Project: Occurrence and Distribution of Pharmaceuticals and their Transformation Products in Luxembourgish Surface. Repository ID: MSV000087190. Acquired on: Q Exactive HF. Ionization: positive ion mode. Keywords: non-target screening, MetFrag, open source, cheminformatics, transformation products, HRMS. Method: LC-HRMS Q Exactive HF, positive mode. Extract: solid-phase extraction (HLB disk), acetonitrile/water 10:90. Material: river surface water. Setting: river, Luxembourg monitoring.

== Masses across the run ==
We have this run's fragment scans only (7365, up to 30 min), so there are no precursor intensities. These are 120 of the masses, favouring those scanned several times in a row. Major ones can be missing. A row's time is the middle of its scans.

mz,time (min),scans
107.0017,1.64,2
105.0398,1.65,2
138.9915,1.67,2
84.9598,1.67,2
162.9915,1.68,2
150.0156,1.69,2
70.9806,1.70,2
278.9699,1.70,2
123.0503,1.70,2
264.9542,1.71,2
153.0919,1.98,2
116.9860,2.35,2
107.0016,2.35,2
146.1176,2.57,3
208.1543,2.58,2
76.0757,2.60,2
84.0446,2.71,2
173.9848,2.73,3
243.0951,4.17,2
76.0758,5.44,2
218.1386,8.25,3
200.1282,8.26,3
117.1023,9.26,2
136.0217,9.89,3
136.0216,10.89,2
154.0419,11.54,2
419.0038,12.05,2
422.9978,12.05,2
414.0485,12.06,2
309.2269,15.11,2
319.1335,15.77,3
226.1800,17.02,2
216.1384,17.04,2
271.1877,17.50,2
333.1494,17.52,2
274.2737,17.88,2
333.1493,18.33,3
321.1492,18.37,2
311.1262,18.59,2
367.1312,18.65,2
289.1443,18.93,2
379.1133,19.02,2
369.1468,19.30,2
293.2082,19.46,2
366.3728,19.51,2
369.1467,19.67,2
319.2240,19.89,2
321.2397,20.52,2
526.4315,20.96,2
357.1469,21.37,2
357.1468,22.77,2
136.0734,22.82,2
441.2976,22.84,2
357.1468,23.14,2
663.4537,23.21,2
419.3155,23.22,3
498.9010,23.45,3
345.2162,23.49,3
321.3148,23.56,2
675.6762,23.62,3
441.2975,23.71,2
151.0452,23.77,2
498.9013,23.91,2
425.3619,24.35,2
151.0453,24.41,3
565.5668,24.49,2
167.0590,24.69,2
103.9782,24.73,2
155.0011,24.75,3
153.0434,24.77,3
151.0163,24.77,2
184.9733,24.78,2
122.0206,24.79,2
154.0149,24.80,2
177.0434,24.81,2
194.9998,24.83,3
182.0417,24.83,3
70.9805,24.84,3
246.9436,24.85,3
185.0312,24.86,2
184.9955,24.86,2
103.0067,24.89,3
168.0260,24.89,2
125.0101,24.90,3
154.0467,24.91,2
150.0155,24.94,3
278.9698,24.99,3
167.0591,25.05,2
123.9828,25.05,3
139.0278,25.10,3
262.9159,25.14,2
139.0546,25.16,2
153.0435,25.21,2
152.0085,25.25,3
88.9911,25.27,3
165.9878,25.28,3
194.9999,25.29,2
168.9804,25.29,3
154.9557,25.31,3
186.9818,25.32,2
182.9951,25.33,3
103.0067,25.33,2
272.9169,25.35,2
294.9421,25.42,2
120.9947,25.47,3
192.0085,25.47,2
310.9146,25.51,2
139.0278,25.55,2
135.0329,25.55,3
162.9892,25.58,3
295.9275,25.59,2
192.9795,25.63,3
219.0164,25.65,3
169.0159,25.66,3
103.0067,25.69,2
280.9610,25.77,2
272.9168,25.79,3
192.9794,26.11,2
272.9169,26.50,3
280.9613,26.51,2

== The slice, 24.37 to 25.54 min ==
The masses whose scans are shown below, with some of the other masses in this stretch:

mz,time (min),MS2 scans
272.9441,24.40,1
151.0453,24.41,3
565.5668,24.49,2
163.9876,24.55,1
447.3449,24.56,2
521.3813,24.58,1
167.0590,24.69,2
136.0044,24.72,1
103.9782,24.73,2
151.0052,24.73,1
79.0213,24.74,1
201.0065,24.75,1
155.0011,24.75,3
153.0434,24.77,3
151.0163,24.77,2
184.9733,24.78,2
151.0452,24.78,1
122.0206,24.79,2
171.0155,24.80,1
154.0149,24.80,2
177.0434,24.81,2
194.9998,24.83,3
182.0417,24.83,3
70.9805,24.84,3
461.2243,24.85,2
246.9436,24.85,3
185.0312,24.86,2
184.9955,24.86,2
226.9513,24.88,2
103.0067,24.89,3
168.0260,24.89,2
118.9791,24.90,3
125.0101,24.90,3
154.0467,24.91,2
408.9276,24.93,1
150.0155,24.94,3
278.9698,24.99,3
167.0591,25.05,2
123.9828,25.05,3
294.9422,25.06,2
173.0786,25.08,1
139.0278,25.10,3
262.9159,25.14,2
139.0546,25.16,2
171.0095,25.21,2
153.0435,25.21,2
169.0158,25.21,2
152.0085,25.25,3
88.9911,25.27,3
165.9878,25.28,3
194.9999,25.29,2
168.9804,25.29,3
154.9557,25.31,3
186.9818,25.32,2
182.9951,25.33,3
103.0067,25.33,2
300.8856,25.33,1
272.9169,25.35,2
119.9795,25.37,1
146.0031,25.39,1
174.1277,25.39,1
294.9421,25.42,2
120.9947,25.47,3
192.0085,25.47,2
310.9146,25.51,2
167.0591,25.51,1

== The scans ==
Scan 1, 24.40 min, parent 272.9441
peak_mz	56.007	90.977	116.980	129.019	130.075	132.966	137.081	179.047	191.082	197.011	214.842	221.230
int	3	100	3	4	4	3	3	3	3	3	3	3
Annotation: Best ion formula, uncertain: C9H6O4PS2+.

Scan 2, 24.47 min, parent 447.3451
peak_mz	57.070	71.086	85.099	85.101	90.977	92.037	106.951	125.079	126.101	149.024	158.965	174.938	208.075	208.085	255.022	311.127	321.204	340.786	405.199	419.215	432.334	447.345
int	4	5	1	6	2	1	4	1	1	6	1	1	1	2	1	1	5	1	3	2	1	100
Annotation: Best ion formula, uncertain: C26H48NaO4+.

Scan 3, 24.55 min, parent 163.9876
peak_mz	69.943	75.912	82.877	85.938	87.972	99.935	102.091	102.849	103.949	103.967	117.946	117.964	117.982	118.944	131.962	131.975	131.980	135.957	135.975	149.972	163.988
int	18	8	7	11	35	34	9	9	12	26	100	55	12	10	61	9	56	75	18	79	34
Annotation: Likely inorganic or metal-containing ion.

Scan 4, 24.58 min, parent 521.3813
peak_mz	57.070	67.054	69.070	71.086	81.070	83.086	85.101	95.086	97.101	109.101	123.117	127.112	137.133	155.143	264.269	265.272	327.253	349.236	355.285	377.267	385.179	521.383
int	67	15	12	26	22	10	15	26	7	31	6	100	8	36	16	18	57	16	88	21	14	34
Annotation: Likely formula C29H54O6 ([M+Na]+, ion C29H54NaO6+).
Peak formulas, by exact mass: 521.383: C29H54NaO6+ (precursor); 377.267: C21H38NaO4+; 355.285: C21H39O4+; 349.236: C19H34NaO4+; 327.253: C19H35O4+; 155.143: C10H19O+; 137.133: C10H17+; 127.112: C8H15O+; 123.117: C9H15+; 109.101: C8H13+; 97.101: C7H13+; 95.086: C7H11+; 85.101: C6H13+; 83.086: C6H11+; 81.070: C6H9+; 71.086: C5H11+; 69.070: C5H9+; 67.054: C5H7+; 57.070: C4H9+

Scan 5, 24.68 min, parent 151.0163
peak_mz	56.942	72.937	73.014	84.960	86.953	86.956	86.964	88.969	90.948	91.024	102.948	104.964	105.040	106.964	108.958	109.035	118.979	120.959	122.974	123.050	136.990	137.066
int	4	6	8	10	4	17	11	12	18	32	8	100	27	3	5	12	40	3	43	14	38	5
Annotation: Likely inorganic or metal-containing ion.

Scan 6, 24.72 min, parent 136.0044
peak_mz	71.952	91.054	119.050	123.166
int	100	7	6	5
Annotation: Likely inorganic or metal-containing ion. This scan alone may not settle the call.

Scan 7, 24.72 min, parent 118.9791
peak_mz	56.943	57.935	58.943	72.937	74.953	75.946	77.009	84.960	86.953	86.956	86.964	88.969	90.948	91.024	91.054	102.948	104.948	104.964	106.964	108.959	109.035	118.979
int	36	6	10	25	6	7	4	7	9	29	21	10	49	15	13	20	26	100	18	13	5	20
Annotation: Likely inorganic or metal-containing ion.

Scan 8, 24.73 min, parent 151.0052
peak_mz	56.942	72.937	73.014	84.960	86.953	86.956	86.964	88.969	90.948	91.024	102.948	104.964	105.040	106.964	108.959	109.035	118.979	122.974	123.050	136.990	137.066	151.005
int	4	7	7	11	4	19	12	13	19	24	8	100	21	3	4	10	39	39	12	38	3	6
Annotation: Probably not a sample metabolite as such: iron adduct ion, FeC3H11O3+.

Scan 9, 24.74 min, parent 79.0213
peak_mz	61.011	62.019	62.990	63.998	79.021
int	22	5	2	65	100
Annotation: Dimethyl sulfoxide, C[S+](C)[O-]; C2H6OS, [M+H]+. No standard was run.
Possible structures for C2H6OS [M+H]+ (probability): Dimethyl sulfoxide, C[S+](C)[O-] 90%; other 10%
Peak formulas, by exact mass: 79.021: C2H7OS+ (precursor); 61.011: C2H5S+ (H2O lost)

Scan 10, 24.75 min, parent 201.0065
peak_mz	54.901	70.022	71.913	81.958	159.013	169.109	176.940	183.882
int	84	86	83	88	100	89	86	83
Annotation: Likely inorganic or metal-containing ion.

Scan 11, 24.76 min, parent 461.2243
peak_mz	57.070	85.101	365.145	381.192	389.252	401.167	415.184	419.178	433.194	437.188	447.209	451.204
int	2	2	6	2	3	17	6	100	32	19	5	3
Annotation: Neutral losses: C2H4 to 433.194, C3H6 to 419.178. Candidate ion formulas, none certain: C19H33N4O9+ 0.18. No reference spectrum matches.

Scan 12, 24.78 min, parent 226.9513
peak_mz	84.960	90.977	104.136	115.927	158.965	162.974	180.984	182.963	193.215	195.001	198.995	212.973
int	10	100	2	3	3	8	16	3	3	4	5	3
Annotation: Likely salt cluster ion.

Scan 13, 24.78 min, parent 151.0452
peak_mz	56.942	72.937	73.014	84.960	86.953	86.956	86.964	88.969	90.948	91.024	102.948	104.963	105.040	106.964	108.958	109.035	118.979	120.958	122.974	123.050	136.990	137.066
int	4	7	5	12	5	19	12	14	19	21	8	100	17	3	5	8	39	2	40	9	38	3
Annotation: Neutral losses: CH2O2 to 105.040, C2H4O2 to 91.024. No confident formula. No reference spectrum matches.

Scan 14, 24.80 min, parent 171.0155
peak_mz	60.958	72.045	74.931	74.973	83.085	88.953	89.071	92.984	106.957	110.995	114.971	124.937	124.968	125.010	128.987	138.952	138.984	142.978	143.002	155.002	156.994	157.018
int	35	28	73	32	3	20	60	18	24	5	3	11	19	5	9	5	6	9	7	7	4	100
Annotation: No confident formula. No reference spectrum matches.

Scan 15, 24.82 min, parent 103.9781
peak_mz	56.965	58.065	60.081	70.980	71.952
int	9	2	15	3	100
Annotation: Likely inorganic or metal-containing ion.

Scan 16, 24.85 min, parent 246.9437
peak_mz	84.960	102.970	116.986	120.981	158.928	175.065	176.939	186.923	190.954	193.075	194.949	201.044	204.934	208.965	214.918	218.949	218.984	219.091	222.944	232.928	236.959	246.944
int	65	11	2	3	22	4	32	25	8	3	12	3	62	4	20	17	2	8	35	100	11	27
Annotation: Likely inorganic or metal-containing ion.

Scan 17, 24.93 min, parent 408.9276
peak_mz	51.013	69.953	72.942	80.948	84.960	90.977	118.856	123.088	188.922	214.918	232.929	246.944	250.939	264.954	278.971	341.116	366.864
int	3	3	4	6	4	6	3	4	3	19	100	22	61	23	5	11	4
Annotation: Likely inorganic or metal-containing ion.

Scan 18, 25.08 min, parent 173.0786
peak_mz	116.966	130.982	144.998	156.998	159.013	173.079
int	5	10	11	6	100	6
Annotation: Best ion formula, uncertain: C6H14NaO4+. This ion alone may not settle the call. Much of the strong signal is not assigned to this ion.

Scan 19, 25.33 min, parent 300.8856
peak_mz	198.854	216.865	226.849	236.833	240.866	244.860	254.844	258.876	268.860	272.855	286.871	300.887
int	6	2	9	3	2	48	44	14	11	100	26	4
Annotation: Likely inorganic or metal-containing ion.

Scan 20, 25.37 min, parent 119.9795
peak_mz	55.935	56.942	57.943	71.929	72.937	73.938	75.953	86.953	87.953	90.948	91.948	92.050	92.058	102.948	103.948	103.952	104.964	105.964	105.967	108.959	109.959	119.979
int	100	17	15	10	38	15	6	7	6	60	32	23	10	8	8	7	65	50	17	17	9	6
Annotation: Likely inorganic or metal-containing ion.

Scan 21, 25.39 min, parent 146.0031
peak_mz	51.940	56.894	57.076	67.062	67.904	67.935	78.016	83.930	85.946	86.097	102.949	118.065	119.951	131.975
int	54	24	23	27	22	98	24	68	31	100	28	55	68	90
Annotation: Likely inorganic or metal-containing ion.

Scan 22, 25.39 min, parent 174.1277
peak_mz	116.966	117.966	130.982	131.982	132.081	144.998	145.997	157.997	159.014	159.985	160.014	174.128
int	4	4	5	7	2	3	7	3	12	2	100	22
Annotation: Best ion formula, uncertain: C12H16N+. This spectrum alone may not be enough to confirm it. Much of the strong signal is not assigned to this ion.

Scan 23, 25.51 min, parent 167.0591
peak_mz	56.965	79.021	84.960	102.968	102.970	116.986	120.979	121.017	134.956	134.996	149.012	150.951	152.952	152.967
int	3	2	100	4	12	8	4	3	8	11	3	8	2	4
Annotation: Probably not a sample metabolite as such: calcium adduct ion, CaC4H15O4+.

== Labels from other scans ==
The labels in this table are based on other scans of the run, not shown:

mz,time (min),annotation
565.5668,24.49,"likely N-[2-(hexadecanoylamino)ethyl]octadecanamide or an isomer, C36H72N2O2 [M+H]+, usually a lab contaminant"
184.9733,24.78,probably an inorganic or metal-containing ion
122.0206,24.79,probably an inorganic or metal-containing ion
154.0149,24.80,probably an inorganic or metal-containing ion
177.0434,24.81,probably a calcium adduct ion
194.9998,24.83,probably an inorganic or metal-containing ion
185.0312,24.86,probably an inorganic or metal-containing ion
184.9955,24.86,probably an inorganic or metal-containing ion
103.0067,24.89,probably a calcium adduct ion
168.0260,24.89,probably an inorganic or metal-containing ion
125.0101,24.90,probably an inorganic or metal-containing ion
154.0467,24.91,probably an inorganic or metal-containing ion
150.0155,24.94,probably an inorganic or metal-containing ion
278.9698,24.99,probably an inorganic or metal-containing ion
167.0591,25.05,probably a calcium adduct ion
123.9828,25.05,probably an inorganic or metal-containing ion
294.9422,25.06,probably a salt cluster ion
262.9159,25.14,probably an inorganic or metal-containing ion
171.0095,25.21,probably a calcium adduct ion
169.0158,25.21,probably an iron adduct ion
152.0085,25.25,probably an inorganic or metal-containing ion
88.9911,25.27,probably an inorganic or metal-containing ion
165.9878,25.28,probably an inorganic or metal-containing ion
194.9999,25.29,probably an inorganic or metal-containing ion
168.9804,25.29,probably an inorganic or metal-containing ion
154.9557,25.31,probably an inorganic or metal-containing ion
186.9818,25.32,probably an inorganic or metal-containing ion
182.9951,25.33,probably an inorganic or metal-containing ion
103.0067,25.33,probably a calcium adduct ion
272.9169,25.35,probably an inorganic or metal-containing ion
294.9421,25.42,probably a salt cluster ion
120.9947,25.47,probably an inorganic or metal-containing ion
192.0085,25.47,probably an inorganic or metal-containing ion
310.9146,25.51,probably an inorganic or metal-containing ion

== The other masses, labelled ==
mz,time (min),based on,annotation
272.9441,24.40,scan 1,tentatively C9H6O4PS2+
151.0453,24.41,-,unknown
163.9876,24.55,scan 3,probably an inorganic or metal-containing ion
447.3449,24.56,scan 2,tentatively C26H48NaO4+
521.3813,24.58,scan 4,probably C29H54O6 [M+Na]+
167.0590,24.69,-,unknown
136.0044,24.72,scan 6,probably an inorganic or metal-containing ion
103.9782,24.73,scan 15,probably an inorganic or metal-containing ion
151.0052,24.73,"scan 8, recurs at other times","probably an iron adduct ion (perhaps background, or a peak's tail)"
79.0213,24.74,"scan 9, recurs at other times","Dimethyl sulfoxide, C2H6OS [M+H]+, usually a lab contaminant (perhaps background, or a peak's tail)"
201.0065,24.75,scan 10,probably an inorganic or metal-containing ion
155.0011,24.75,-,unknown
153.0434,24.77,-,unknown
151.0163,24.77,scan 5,probably an inorganic or metal-containing ion
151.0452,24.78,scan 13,unknown
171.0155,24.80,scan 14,unknown
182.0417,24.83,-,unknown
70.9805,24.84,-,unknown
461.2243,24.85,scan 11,unknown
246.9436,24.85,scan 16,probably an inorganic or metal-containing ion
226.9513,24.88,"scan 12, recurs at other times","probably a salt cluster ion (perhaps background, or a peak's tail)"
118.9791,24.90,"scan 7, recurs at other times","probably an inorganic or metal-containing ion (perhaps background, or a peak's tail)"
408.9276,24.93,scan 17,probably an inorganic or metal-containing ion
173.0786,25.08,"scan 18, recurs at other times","tentatively C6H14NaO4+ (the spectrum may be mixed) (perhaps background, or a peak's tail)"
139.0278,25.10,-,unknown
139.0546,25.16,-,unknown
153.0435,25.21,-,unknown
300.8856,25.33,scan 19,probably an inorganic or metal-containing ion
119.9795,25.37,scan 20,probably an inorganic or metal-containing ion
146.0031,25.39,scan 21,probably an inorganic or metal-containing ion
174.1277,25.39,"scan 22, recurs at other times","tentatively C12H16N+ (the spectrum may be mixed) (perhaps background, or a peak's tail)"
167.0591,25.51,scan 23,probably a calcium adduct ion